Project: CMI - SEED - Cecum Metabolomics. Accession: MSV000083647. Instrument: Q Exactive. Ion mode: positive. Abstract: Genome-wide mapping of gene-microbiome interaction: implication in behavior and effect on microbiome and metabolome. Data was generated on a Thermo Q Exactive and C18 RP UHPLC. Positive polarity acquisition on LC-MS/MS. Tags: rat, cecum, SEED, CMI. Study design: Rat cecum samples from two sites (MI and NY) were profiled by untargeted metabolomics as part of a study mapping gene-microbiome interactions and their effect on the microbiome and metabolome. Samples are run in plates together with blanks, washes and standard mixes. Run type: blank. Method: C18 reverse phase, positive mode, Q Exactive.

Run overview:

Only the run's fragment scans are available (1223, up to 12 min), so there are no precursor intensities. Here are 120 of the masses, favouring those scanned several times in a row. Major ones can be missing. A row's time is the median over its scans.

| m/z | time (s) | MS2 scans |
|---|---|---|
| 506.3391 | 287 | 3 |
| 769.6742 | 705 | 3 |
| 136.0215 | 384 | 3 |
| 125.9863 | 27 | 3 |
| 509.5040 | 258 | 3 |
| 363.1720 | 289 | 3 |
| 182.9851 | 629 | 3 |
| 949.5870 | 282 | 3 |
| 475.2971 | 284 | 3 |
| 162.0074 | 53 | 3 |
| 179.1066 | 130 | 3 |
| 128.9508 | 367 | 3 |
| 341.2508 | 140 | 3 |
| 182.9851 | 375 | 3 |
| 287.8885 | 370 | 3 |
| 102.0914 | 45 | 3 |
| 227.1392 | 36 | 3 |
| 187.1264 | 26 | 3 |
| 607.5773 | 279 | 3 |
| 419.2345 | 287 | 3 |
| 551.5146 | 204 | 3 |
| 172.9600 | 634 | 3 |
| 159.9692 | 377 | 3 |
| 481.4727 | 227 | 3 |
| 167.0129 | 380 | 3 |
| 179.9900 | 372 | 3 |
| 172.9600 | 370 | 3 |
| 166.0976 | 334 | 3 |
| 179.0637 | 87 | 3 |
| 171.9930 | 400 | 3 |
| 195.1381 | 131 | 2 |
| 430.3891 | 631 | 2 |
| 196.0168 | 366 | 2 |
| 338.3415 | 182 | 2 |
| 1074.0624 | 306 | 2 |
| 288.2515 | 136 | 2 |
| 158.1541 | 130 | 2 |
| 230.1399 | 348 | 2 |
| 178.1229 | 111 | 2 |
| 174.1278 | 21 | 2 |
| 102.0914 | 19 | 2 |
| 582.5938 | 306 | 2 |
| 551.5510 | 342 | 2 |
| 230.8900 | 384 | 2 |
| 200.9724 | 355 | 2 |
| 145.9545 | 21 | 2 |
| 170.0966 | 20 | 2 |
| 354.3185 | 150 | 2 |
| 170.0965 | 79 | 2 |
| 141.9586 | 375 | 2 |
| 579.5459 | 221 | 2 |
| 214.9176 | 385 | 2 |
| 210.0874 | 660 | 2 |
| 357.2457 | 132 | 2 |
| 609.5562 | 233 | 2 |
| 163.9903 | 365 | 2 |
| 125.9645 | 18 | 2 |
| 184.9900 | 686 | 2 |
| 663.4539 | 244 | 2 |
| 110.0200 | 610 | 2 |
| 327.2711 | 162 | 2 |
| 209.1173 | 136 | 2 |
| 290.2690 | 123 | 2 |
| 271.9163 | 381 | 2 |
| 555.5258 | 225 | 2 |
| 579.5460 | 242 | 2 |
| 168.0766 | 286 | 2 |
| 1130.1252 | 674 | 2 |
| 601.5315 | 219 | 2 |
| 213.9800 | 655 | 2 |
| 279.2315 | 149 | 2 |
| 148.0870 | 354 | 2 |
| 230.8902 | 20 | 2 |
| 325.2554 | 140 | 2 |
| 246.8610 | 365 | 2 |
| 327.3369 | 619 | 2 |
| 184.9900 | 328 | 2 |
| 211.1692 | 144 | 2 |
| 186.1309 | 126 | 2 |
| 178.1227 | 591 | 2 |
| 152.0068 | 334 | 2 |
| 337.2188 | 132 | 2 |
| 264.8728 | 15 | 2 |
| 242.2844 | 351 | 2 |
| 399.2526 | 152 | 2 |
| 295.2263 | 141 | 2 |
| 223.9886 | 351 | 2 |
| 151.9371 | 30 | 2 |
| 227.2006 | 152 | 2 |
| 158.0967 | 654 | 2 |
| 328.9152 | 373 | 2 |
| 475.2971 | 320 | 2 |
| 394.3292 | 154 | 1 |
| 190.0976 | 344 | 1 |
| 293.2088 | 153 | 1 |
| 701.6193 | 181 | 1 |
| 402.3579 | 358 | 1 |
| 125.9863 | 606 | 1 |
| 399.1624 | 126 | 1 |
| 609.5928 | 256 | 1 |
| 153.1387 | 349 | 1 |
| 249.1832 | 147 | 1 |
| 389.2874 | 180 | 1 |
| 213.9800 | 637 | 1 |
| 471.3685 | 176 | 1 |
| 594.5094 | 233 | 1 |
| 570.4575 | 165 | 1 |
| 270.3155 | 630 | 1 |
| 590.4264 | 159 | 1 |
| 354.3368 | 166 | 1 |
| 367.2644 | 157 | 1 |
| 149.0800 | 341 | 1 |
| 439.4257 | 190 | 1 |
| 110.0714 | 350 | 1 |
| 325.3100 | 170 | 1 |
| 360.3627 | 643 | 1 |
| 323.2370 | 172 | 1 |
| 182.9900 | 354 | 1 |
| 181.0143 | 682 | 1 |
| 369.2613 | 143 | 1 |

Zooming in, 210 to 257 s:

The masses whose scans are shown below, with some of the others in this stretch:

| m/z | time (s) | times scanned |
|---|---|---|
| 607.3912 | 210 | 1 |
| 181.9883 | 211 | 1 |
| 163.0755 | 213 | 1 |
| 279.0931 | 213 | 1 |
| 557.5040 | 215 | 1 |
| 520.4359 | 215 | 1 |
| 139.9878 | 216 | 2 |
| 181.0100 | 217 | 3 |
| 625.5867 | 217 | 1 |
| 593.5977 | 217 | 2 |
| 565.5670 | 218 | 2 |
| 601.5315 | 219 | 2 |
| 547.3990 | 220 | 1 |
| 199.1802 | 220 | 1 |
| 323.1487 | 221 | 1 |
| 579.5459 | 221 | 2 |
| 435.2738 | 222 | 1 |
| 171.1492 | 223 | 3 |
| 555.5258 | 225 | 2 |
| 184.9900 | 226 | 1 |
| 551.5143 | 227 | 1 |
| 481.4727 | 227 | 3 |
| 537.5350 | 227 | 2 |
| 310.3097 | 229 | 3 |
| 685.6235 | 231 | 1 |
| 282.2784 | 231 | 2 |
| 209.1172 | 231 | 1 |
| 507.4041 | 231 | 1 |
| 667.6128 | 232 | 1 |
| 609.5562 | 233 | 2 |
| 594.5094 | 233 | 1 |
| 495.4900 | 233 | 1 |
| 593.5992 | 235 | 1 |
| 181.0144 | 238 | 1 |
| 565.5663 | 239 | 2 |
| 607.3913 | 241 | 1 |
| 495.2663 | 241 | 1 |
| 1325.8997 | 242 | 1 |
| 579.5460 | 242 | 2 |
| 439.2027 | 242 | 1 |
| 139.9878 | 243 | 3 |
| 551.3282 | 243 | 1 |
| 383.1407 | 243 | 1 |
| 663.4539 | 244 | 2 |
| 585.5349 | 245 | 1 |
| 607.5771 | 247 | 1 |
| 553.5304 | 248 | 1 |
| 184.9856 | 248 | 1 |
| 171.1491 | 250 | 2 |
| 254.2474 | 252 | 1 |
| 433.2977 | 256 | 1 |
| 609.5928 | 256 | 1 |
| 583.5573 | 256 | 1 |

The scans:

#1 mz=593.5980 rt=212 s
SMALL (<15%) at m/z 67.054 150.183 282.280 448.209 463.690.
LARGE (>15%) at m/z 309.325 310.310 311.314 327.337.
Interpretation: Tentatively CCCCCCCCCCCCCCCCCC(=O)NCCNC(=O)CCCCCCCCCCCCCCCCC or a related isomer (C38H76N2O2, [M+H]+). Likely class: Fatty Acyls.
Fragment ions: 282.280 C18H36NO+ | 309.325 C20H41N2+ | 310.310 C20H40NO+ | 327.337 C20H43N2O+
Structure candidates for C38H76N2O2 [M+H]+, most likely first: CCCCCCCCCCCCCCCCCC(=O)NCCNC(=O)CCCCCCCCCCCCCCCCC: 0.44 | none of these: 0.56

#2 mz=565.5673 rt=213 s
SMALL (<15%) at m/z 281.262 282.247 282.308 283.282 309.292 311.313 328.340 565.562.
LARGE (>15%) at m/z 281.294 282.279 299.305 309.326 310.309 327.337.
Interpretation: Ion C36H73N2O2+, likely [M+H]+ of C36H72N2O2; structure open. Likely class: Fatty Acyls.
Fragment ions: 281.294 C18H37N2+ | 282.279 C18H36NO+ | 299.305 C18H39N2O+ | 309.326 C20H41N2+ | 310.309 C20H40NO+ | 327.337 C20H43N2O+ | 565.562 C36H73N2O2+ precursor
Structure candidates for C36H72N2O2 [M+H]+, most likely first: N-[2-(hexadecanoylamino)ethyl]octadecanamide, CCCCCCCCCCCCCCCCCC(=O)NCCNC(=O)CCCCCCCCCCCCCCC: 0.57 | none of these: 0.43

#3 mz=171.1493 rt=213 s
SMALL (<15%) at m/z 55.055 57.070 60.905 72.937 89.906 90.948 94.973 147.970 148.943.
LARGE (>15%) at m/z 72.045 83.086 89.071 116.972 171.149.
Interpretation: Ion C9H19N2O+, likely [M+H]+ of C9H18N2O; structure open.
Fragment ions: 55.055 C4H7+ | 72.045 C3H6NO+ (C6H13N lost) | 83.086 C6H11+ (C3H8N2O lost) | 89.071 C3H9N2O+ (C6H10 lost) | 171.149 C9H19N2O+ precursor
Structure candidates for C9H18N2O [M+H]+, most likely first: 3-Cyclohexyl-1,1-dimethylurea, CN(C)C(=O)NC1CCCCC1: 0.42 | none of these: 0.58

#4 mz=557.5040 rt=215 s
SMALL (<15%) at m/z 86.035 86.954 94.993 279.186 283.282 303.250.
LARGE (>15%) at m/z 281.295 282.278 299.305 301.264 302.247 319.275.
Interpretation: Ion C36H65N2O2+, likely [M+H]+ of C36H64N2O2; structure open.
Fragment ions: 281.295 C18H37N2+ | 282.278 C18H36NO+ | 299.305 C18H39N2O+ | 301.264 C20H33N2+ | 302.247 C20H32NO+ | 319.275 C20H35N2O+

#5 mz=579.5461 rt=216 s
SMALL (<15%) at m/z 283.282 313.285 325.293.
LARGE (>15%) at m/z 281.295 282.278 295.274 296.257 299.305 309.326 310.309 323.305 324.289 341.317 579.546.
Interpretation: Ion C36H71N2O3+, likely [M+H]+ of C36H70N2O3; structure open.
Fragment ions: 281.295 C18H37N2+ | 282.278 C18H36NO+ | 295.274 C18H35N2O+ | 296.257 C18H34NO2+ | 299.305 C18H39N2O+ | 309.326 C20H41N2+ | 310.309 C20H40NO+ | 313.285 C18H37N2O2+ | 323.305 C20H39N2O+ | 324.289 C20H38NO2+ | 341.317 C20H41N2O2+ | 579.546 C36H71N2O3+ precursor
Structure candidates for C36H70N2O3 [M+H]+, most likely first: CCCCCCCCCCCCCCCC(=O)NCCN(C(C)=O)C(=O)CCCCCCCCCCCCCCC (in silico): 0.13 | CCCCCCCCCCCCCCCC(=O)N(CCNC(C)=O)C(=O)CCCCCCCCCCCCCCC (in silico): 0.03 | none of these: 0.84

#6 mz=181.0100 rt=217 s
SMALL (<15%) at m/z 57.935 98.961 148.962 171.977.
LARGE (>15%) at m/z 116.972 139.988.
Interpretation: Reads as inorganic or metal-containing ion.

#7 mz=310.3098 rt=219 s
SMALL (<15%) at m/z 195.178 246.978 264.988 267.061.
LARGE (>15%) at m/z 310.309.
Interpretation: Ion formula probably C20H40NO+.

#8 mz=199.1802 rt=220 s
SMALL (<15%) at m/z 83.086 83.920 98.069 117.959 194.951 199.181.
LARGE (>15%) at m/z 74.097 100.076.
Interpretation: Ion C11H23N2O+, likely [M+H]+ of C11H22N2O; structure open. Likely class: Organic carbonic acids and derivatives.
Fragment ions: 74.097 C4H12N+ | 83.086 C6H11+ | 100.076 C5H10NO+ (C6H13N lost) | 199.181 C11H23N2O+ precursor
Structure candidates for C11H22N2O [M+H]+, most likely first: 3-cyclohexyl-1,1-diethylurea, CCN(CC)C(=O)NC1CCCCC1: 0.20 | none of these: 0.80

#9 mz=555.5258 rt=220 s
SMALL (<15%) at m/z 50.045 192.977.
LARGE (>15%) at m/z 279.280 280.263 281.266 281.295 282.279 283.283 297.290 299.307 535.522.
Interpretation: Candidate ion formulas, none certain: C37H67N2O+ 0.56. Top candidate: [M+H]+ of C37H66N2O. Assuming C37H67N2O+: assigned ions: 297.290 C18H37N2O+, 282.279 C18H36NO+, 281.295 C18H37N2+, 280.263 C18H34NO+, 279.280 C18H35N2+.

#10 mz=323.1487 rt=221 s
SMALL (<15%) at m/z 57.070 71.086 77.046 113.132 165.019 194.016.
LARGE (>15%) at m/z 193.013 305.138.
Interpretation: Ion formula probably C17H23O6+.
Fragment ions: 193.013 C9H5O5+ | 305.138 C17H21O5+ (H2O lost)
Structure candidates for C17H22O6 [M+H]+, most likely first: 4-(2-ethylhexoxycarbonyl)benzene-1,3-dicarboxylic acid, CCCCC(CC)COC(=O)c1ccc(C(=O)O)cc1C(=O)O: 0.15 | 4-octoxycarbonylphthalic acid, CCCCCCCCOC(=O)c1ccc(C(=O)O)c(C(=O)O)c1: 0.05 | 6-octoxycarbonyl-1,3-benzodioxole-5-carboxylic acid, CCCCCCCCOC(=O)c1cc2c(cc1C(=O)O)OCO2: 0.04 | none of these: 0.76

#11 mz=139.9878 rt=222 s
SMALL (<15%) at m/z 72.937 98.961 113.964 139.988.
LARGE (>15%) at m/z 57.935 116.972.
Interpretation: Reads as inorganic or metal-containing ion.

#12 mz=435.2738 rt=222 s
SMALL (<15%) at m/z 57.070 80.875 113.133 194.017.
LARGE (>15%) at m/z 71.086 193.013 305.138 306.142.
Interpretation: Ion C25H39O6+, likely [M+H]+ of C25H38O6; structure open. Likely class: Benzene and substituted derivatives.
Fragment ions: 57.070 C4H9+ | 71.086 C5H11+ | 113.133 C8H17+ | 193.013 C9H5O5+ | 305.138 C17H21O5+
Structure candidates for C25H38O6 [M+H]+, most likely first: 2,5-bis(2-ethylhexoxycarbonyl)benzoic acid, CCCCC(CC)COC(=O)c1ccc(C(=O)OCC(CC)CCCC)c(C(=O)O)c1: 0.10 | 2,4-Di-(2-ethylhexyl) trimellitate, CCCCC(CC)COC(=O)c1ccc(C(=O)O)c(C(=O)OCC(CC)CCCC)c1: 0.06 | 3,4-bis(2-ethylhexoxycarbonyl)benzoic acid, CCCCC(CC)COC(=O)c1ccc(C(=O)O)cc1C(=O)OCC(CC)CCCC: 0.06 | 2,5-bis(octoxycarbonyl)benzoic acid, CCCCCCCCOC(=O)c1ccc(C(=O)OCCCCCCCC)c(C(=O)O)c1: 0.04 | none of these: 0.74

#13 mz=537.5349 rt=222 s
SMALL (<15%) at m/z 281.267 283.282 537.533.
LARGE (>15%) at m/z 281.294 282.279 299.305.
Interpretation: Ion C34H69N2O2+, likely [M+H]+ of C34H68N2O2; structure open. Likely class: Fatty Acyls.
Fragment ions: 281.294 C18H37N2+ | 282.279 C18H36NO+ | 299.305 C18H39N2O+ | 537.533 C34H69N2O2+ precursor
Structure candidates for C34H68N2O2 [M+H]+, most likely first: N-[2-(hexadecanoylamino)ethyl]hexadecanamide, CCCCCCCCCCCCCCCC(=O)NCCNC(=O)CCCCCCCCCCCCCCC: 0.58 | none of these: 0.42

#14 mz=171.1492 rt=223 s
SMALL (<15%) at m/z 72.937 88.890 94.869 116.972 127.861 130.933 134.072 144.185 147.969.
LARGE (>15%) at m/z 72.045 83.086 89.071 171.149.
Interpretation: Ion C9H19N2O+, likely [M+H]+ of C9H18N2O; structure open.
Fragment ions: 72.045 C3H6NO+ (C6H13N lost) | 83.086 C6H11+ (C3H8N2O lost) | 89.071 C3H9N2O+ (C6H10 lost) | 171.149 C9H19N2O+ precursor
Structure candidates for C9H18N2O [M+H]+, most likely first: 3-Cyclohexyl-1,1-dimethylurea, CN(C)C(=O)NC1CCCCC1: 0.41 | none of these: 0.59

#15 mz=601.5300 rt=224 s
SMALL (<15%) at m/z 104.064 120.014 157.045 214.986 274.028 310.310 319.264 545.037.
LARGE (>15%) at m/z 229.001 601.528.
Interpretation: Ion formula probably C36H70N2NaO3+. Another ion of the same compound would help confirm this.

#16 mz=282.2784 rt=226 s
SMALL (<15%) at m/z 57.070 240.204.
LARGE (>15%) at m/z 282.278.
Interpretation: Ion formula probably C18H36NO+. May be an in-source fragment.
Fragment ions: 57.070 C4H9+ | 282.278 C18H36NO+ precursor

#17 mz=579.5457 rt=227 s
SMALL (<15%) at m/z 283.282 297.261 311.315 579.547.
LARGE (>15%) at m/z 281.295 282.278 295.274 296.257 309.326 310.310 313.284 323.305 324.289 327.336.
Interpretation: Ion C36H71N2O3+, likely [M+H]+ of C36H70N2O3; structure open.
Fragment ions: 281.295 C18H37N2+ | 282.278 C18H36NO+ | 295.274 C18H35N2O+ | 296.257 C18H34NO2+ | 309.326 C20H41N2+ | 310.310 C20H40NO+ | 313.284 C18H37N2O2+ | 323.305 C20H39N2O+ | 324.289 C20H38NO2+ | 327.336 C20H43N2O+ | 579.547 C36H71N2O3+ precursor
Structure candidates for C36H70N2O3 [M+H]+, most likely first: CCCCCCCCCCCCCCCC(=O)NCCN(C(C)=O)C(=O)CCCCCCCCCCCCCCC (in silico): 0.13 | CCCCCCCCCCCCCCCC(=O)N(CCNC(C)=O)C(=O)CCCCCCCCCCCCCCC (in silico): 0.03 | none of these: 0.84

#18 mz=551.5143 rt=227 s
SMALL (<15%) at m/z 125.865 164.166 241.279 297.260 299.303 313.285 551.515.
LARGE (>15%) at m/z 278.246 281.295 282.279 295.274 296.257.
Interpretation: Ion formula probably C34H67N2O3+.
Fragment ions: 281.295 C18H37N2+ | 282.279 C18H36NO+ | 295.274 C18H35N2O+ | 296.257 C18H34NO2+ | 313.285 C18H37N2O2+ | 551.515 C34H67N2O3+ precursor

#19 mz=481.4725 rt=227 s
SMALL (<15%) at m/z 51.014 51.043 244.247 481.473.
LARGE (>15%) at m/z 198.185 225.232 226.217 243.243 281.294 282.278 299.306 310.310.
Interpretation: Ion C30H61N2O2+, likely [M+H]+ of C30H60N2O2; structure open.
Fragment ions: 198.185 C12H24NO+ | 225.232 C14H29N2+ | 226.217 C14H28NO+ | 243.243 C14H31N2O+ | 282.278 C18H36NO+ | 299.306 C18H39N2O+ | 310.310 C20H40NO+ | 481.473 C30H61N2O2+ precursor
Structure candidates for C30H60N2O2 [M+H]+, most likely first: CCCCCCCCCCCCCCCC(=O)NCCNC(=O)CCCCCCCCCCC (in silico): 0.18 | none of these: 0.82

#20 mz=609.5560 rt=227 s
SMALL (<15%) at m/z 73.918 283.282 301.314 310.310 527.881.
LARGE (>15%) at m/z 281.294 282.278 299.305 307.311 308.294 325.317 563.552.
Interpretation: Ion C37H73N2O4+, likely [M+H]+ of C37H72N2O4; structure open.
Fragment ions: 281.294 C18H37N2+ | 282.278 C18H36NO+ | 299.305 C18H39N2O+ | 307.311 C20H39N2+ | 308.294 C20H38NO+ | 310.310 C20H40NO+ | 563.552 C36H71N2O2+ (CH2O2 lost)

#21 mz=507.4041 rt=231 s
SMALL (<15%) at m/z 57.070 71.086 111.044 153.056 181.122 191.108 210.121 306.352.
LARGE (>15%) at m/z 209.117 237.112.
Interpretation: Ion C31H55O5+, likely [M+H]+ of C31H54O5; structure open.
Fragment ions: 57.070 C4H9+ | 181.122 C11H17O2+ | 209.117 C12H17O3+ | 237.112 C13H17O4+

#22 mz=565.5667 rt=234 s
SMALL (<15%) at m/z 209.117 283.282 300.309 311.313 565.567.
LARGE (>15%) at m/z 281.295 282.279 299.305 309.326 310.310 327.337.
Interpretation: Ion C36H73N2O2+, likely [M+H]+ of C36H72N2O2; structure open. Likely class: Fatty Acyls.
Fragment ions: 281.295 C18H37N2+ | 282.279 C18H36NO+ | 299.305 C18H39N2O+ | 309.326 C20H41N2+ | 310.310 C20H40NO+ | 327.337 C20H43N2O+ | 565.567 C36H73N2O2+ precursor
Structure candidates for C36H72N2O2 [M+H]+, most likely first: N-[2-(hexadecanoylamino)ethyl]octadecanamide, CCCCCCCCCCCCCCCCCC(=O)NCCNC(=O)CCCCCCCCCCCCCCC: 0.57 | none of these: 0.43

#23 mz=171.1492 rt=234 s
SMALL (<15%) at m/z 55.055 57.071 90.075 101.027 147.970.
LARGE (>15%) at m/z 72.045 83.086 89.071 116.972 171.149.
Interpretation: [M+H]+ of C9H18N2O; best candidate, uncertain: 3-Cyclohexyl-1,1-dimethylurea, CN(C)C(=O)NC1CCCCC1.
Fragment ions: 55.055 C4H7+ | 57.071 C4H9+ | 72.045 C3H6NO+ (C6H13N lost) | 83.086 C6H11+ (C3H8N2O lost) | 89.071 C3H9N2O+ (C6H10 lost) | 171.149 C9H19N2O+ precursor
Structure candidates for C9H18N2O [M+H]+, most likely first: 3-Cyclohexyl-1,1-dimethylurea, CN(C)C(=O)NC1CCCCC1: 0.52 | none of these: 0.48

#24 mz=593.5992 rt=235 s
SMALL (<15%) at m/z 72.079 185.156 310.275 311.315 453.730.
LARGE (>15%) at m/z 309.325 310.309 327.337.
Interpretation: Tentatively CCCCCCCCCCCCCCCCCC(=O)NCCNC(=O)CCCCCCCCCCCCCCCCC or a related isomer (C38H76N2O2, [M+H]+). Likely class: Fatty Acyls.
Fragment ions: 310.275 C19H36NO2+ | 310.309 C20H40NO+ | 327.337 C20H43N2O+
Structure candidates for C38H76N2O2 [M+H]+, most likely first: CCCCCCCCCCCCCCCCCC(=O)NCCNC(=O)CCCCCCCCCCCCCCCCC: 0.44 | none of these: 0.56

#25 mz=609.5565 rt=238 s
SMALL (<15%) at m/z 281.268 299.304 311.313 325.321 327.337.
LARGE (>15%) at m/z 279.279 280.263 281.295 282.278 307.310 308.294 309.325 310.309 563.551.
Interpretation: Ion formula probably C37H73N2O4+.
Fragment ions: 279.279 C18H35N2+ | 280.263 C18H34NO+ | 281.295 C18H37N2+ | 282.278 C18H36NO+ | 299.304 C18H39N2O+ | 307.310 C20H39N2+ | 308.294 C20H38NO+ | 309.325 C20H41N2+ | 310.309 C20H40NO+ | 325.321 C20H41N2O+ | 327.337 C20H43N2O+ | 563.551 C36H71N2O2+ (CH2O2 lost)

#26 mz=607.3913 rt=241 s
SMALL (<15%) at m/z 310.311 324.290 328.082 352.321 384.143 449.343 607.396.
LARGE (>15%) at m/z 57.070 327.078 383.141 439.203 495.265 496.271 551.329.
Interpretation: Ion C38H56O4P+, likely [M+H]+ of C38H55O4P; structure open. Likely class: Organic phosphoric acids and derivatives.
Fragment ions: 57.070 C4H9+ | 327.078 C18H16O4P+ | 383.141 C22H24O4P+ | 439.203 C26H32O4P+ | 495.265 C30H40O4P+ | 551.329 C34H48O4P+ (C4H8 lost) | 607.396 C38H56O4P+ precursor
Structure candidates for C38H55O4P [M+H]+, most likely first: CC(C)(C)c1ccc(OP(=O)(Oc2ccc(C(C)(C)C)cc2C(C)(C)C)Oc2ccc(C(C)(C)C)cc2C(C)(C)C)cc1 (in silico): 0.15 | (2-tert-butylphenyl) bis(2,4-ditert-butylphenyl) phosphate, CC(C)(C)c1ccc(OP(=O)(Oc2ccccc2C(C)(C)C)Oc2ccc(C(C)(C)C)cc2C(C)(C)C)c(C(C)(C)C)c1: 0.14 | none of these: 0.71

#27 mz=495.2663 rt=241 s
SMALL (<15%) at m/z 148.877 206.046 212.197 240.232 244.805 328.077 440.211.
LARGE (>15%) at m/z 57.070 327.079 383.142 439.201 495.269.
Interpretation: Composition C30H40O4P+; not identified further.
Fragment ions: 57.070 C4H9+ | 327.079 C18H16O4P+ | 383.142 C22H24O4P+ | 439.201 C26H32O4P+ (C4H8 lost) | 440.211 C26H33O4P+• | 495.269 C30H40O4P+ precursor

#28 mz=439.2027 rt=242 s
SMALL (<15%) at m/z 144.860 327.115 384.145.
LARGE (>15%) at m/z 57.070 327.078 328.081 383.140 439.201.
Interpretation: Ion C26H32O4P+, likely [M+H]+ of C26H31O4P; structure open.
Fragment ions: 57.070 C4H9+ | 327.078 C18H16O4P+ | 327.115 C19H20O3P+ | 383.140 C22H24O4P+ (C4H8 lost) | 439.201 C26H32O4P+ precursor
Structure candidates for C26H31O4P [M+H]+, most likely first: bis(4-tert-butylphenyl) phenyl phosphate, CC(C)(C)c1ccc(OP(=O)(Oc2ccccc2)Oc2ccc(C(C)(C)C)cc2)cc1: 0.16 | bis(2-tert-butylphenyl) phenyl phosphate, CC(C)(C)c1ccccc1OP(=O)(Oc1ccccc1)Oc1ccccc1C(C)(C)C: 0.15 | (2,4-ditert-butylphenyl) diphenyl phosphate, CC(C)(C)c1ccc(OP(=O)(Oc2ccccc2)Oc2ccccc2)c(C(C)(C)C)c1: 0.05 | bis(3-tert-butylphenyl) phenyl phosphate, CC(C)(C)c1cccc(OP(=O)(Oc2ccccc2)Oc2cccc(C(C)(C)C)c2)c1: 0.03 | none of these: 0.61

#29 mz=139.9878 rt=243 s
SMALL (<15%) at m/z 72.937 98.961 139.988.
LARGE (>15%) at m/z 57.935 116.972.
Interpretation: Reads as inorganic or metal-containing ion.

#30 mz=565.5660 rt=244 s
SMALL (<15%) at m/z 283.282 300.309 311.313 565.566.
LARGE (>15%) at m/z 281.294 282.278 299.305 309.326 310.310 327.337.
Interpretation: Ion C36H73N2O2+, likely [M+H]+ of C36H72N2O2; structure open. Likely class: Fatty Acyls.
Fragment ions: 281.294 C18H37N2+ | 282.278 C18H36NO+ | 299.305 C18H39N2O+ | 309.326 C20H41N2+ | 310.310 C20H40NO+ | 327.337 C20H43N2O+ | 565.566 C36H73N2O2+ precursor
Structure candidates for C36H72N2O2 [M+H]+, most likely first: N-[2-(hexadecanoylamino)ethyl]octadecanamide, CCCCCCCCCCCCCCCCCC(=O)NCCNC(=O)CCCCCCCCCCCCCCC: 0.57 | none of these: 0.43

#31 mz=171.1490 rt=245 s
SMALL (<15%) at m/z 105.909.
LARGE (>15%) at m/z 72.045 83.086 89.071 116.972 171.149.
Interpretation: Ion C9H19N2O+, likely [M+H]+ of C9H18N2O; structure open.
Fragment ions: 72.045 C3H6NO+ (C6H13N lost) | 83.086 C6H11+ (C3H8N2O lost) | 89.071 C3H9N2O+ (C6H10 lost) | 171.149 C9H19N2O+ precursor
Structure candidates for C9H18N2O [M+H]+, most likely first: 3-Cyclohexyl-1,1-dimethylurea, CN(C)C(=O)NC1CCCCC1: 0.30 | 3-(cyclohexylamino)propanamide, NC(=O)CCNC1CCCCC1: 0.03 | none of these: 0.67

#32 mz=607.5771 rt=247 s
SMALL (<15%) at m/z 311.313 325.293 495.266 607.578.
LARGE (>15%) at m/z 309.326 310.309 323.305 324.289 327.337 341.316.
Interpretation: Ion C38H75N2O3+, likely [M+H]+ of C38H74N2O3; structure open. Likely class: Fatty Acyls.
Fragment ions: 309.326 C20H41N2+ | 310.309 C20H40NO+ | 323.305 C20H39N2O+ | 324.289 C20H38NO2+ | 327.337 C20H43N2O+ | 341.316 C20H41N2O2+ | 607.578 C38H75N2O3+ precursor

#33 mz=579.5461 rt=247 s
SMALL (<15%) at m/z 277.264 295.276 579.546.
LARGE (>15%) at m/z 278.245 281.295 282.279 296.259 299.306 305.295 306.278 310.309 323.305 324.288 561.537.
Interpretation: Ion formula probably C36H71N2O3+.
Fragment ions: 277.264 C18H33N2+ | 281.295 C18H37N2+ | 282.279 C18H36NO+ | 295.276 C18H35N2O+ | 296.259 C18H34NO2+ | 299.306 C18H39N2O+ | 305.295 C20H37N2+ | 306.278 C20H36NO+ | 310.309 C20H40NO+ | 323.305 C20H39N2O+ | 561.537 C36H69N2O2+ (H2O lost) | 579.546 C36H71N2O3+ precursor

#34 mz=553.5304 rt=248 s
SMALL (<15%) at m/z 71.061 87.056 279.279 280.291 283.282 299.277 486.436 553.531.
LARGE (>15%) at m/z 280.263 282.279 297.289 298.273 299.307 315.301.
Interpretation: Ion C34H69N2O3+, likely [M+H]+ of C34H68N2O3; structure open. Likely class: Fatty Acyls.
Fragment ions: 279.279 C18H35N2+ | 280.263 C18H34NO+ | 282.279 C18H36NO+ | 297.289 C18H37N2O+ | 298.273 C18H36NO2+ | 299.307 C18H39N2O+ | 315.301 C18H39N2O2+ | 553.531 C34H69N2O3+ precursor
Structure candidates for C34H68N2O3 [M+H]+, most likely first: CCCCCCCCCCCCCCCC(=O)NCCNC(=O)CCCCCCCCCCCCCCCO (in silico): 0.05 | CCCCCCCCCCCCCCCC(=O)NCCNC(=O)C(O)CCCCCCCCCCCCCC (in silico): 0.05 | none of these: 0.90

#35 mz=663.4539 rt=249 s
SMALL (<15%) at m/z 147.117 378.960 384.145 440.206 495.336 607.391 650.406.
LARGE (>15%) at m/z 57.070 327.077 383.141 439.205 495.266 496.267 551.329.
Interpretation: Likely Tris(2,4-di-tert-butylphenyl)phosphate, CC(C)(C)c1ccc(OP(=O)(Oc2ccc(C(C)(C)C)cc2C(C)(C)C)Oc2ccc(C(C)(C)C)cc2C(C)(C)C)c(C(C)(C)C)c1 (C42H63O4P, [M+H]+). Likely class: Organic phosphoric acids and derivatives.
Fragment ions: 57.070 C4H9+ from *C(C)(C)C | 147.117 C11H15+ | 327.077 C18H16O4P+ | 383.141 C22H24O4P+ | 439.205 C26H32O4P+ | 495.266 C30H40O4P+ | 551.329 C34H48O4P+ | 607.391 C38H56O4P+ (C4H8 lost)
Structure candidates for C42H63O4P [M+H]+, most likely first: Tris(2,4-di-tert-butylphenyl)phosphate, CC(C)(C)c1ccc(OP(=O)(Oc2ccc(C(C)(C)C)cc2C(C)(C)C)Oc2ccc(C(C)(C)C)cc2C(C)(C)C)c(C(C)(C)C)c1: 0.79 | none of these: 0.21

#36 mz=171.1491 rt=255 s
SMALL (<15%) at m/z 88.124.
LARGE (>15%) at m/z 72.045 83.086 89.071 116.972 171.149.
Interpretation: Ion C9H19N2O+, likely [M+H]+ of C9H18N2O; structure open.
Fragment ions: 72.045 C3H6NO+ (C6H13N lost) | 83.086 C6H11+ (C3H8N2O lost) | 89.071 C3H9N2O+ (C6H10 lost) | 171.149 C9H19N2O+ precursor
Structure candidates for C9H18N2O [M+H]+, most likely first: 3-Cyclohexyl-1,1-dimethylurea, CN(C)C(=O)NC1CCCCC1: 0.30 | 3-(cyclohexylamino)propanamide, NC(=O)CCNC1CCCCC1: 0.04 | none of these: 0.66

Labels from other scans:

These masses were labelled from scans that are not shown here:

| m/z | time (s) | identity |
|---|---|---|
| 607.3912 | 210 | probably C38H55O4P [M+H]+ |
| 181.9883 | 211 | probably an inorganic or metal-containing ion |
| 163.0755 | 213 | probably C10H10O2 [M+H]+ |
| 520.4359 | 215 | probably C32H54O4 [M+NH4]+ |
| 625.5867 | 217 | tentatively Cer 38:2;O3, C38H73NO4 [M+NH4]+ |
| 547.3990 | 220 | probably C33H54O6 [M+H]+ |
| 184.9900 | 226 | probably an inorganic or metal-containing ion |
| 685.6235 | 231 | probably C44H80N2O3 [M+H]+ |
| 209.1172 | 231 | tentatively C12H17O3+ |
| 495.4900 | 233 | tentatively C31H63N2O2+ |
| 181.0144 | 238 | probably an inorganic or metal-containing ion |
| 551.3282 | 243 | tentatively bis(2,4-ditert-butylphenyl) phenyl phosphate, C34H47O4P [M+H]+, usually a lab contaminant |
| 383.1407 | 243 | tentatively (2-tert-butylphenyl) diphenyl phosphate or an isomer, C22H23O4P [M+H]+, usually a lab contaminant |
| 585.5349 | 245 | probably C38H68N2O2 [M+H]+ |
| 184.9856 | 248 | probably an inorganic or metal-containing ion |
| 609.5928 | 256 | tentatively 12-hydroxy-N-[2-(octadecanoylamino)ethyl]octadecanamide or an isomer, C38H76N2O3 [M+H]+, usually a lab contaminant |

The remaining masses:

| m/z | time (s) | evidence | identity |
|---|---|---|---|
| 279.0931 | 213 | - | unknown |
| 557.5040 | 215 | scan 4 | probably C36H64N2O2 [M+H]+ |
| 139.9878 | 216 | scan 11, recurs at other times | probably an inorganic or metal-containing ion (perhaps background, or a peak's tail) |
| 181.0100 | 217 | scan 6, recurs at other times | probably an inorganic or metal-containing ion (perhaps background, or a peak's tail) |
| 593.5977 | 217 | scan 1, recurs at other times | tentatively CCCCCCCCCCCCCCCCCC(=O)NCCNC(=O)CCCCCCCCCCCCCCCCC or an isomer, C38H76N2O2 [M+H]+, usually a lab contaminant (perhaps background, or a peak's tail) |
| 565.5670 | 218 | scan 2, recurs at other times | probably C36H72N2O2 [M+H]+ (perhaps background, or a peak's tail) |
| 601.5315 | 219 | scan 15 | tentatively C36H70N2NaO3+ |
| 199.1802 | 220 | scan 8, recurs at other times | probably C11H22N2O [M+H]+ (perhaps background, or a peak's tail) |
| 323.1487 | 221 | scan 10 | tentatively C17H23O6+ |
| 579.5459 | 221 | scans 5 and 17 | probably C36H70N2O3 [M+H]+ |
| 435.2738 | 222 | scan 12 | probably C25H38O6 [M+H]+ |
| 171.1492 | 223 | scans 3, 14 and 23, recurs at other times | tentatively 3-Cyclohexyl-1,1-dimethylurea, C9H18N2O [M+H]+ (perhaps background, or a peak's tail) |
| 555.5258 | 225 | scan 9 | unknown |
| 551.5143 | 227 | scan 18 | tentatively C34H67N2O3+ |
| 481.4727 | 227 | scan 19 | probably C30H60N2O2 [M+H]+ |
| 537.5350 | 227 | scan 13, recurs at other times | probably C34H68N2O2 [M+H]+ (perhaps background, or a peak's tail) |
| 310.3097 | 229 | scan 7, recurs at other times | tentatively C20H40NO+ (perhaps background, or a peak's tail) |
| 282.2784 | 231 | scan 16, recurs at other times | tentatively C18H36NO+ (perhaps background, or a peak's tail) |
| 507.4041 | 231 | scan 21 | probably C31H54O5 [M+H]+ |
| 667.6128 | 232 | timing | probably [M+H-H2O]+ of the molecule that gives 685.6235 (C44H80N2O3) |
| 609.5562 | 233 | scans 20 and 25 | probably C37H72N2O4 [M+H]+ |
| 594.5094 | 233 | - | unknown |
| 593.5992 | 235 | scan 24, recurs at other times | tentatively CCCCCCCCCCCCCCCCCC(=O)NCCNC(=O)CCCCCCCCCCCCCCCCC or an isomer, C38H76N2O2 [M+H]+, usually a lab contaminant (perhaps background, or a peak's tail) |
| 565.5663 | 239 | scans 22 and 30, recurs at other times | probably C36H72N2O2 [M+H]+ (perhaps background, or a peak's tail) |
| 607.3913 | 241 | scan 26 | probably C38H55O4P [M+H]+ |
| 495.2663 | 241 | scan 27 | C30H40O4P+ |
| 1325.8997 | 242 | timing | probably [2M+H]+ of the molecule that gives 663.4539 (likely Tris(2,4-di-tert-butylphenyl)phosphate), usually a lab contaminant |
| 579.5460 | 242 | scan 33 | tentatively C36H71N2O3+ |
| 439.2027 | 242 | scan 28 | probably C26H31O4P [M+H]+ |
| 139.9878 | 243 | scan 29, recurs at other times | probably an inorganic or metal-containing ion (perhaps background, or a peak's tail) |
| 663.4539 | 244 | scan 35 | likely Tris(2,4-di-tert-butylphenyl)phosphate, C42H63O4P [M+H]+, usually a lab contaminant |
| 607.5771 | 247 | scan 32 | probably C38H74N2O3 [M+H]+ |
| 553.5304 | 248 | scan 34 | probably C34H68N2O3 [M+H]+ |
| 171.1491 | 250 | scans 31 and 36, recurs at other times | probably C9H18N2O [M+H]+ (perhaps background, or a peak's tail) |
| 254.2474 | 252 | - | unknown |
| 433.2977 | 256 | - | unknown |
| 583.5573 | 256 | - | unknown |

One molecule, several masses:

- At 231 s, 2 masses probably come from one molecule, C44H80N2O3: 685.6235 [M+H]+ and 667.6128 [M+H-H2O]+.
- At 244 s, 2 masses probably come from one molecule, likely Tris(2,4-di-tert-butylphenyl)phosphate (C42H63O4P), usually a lab contaminant: 663.4539 [M+H]+ and 1325.8997 [2M+H]+.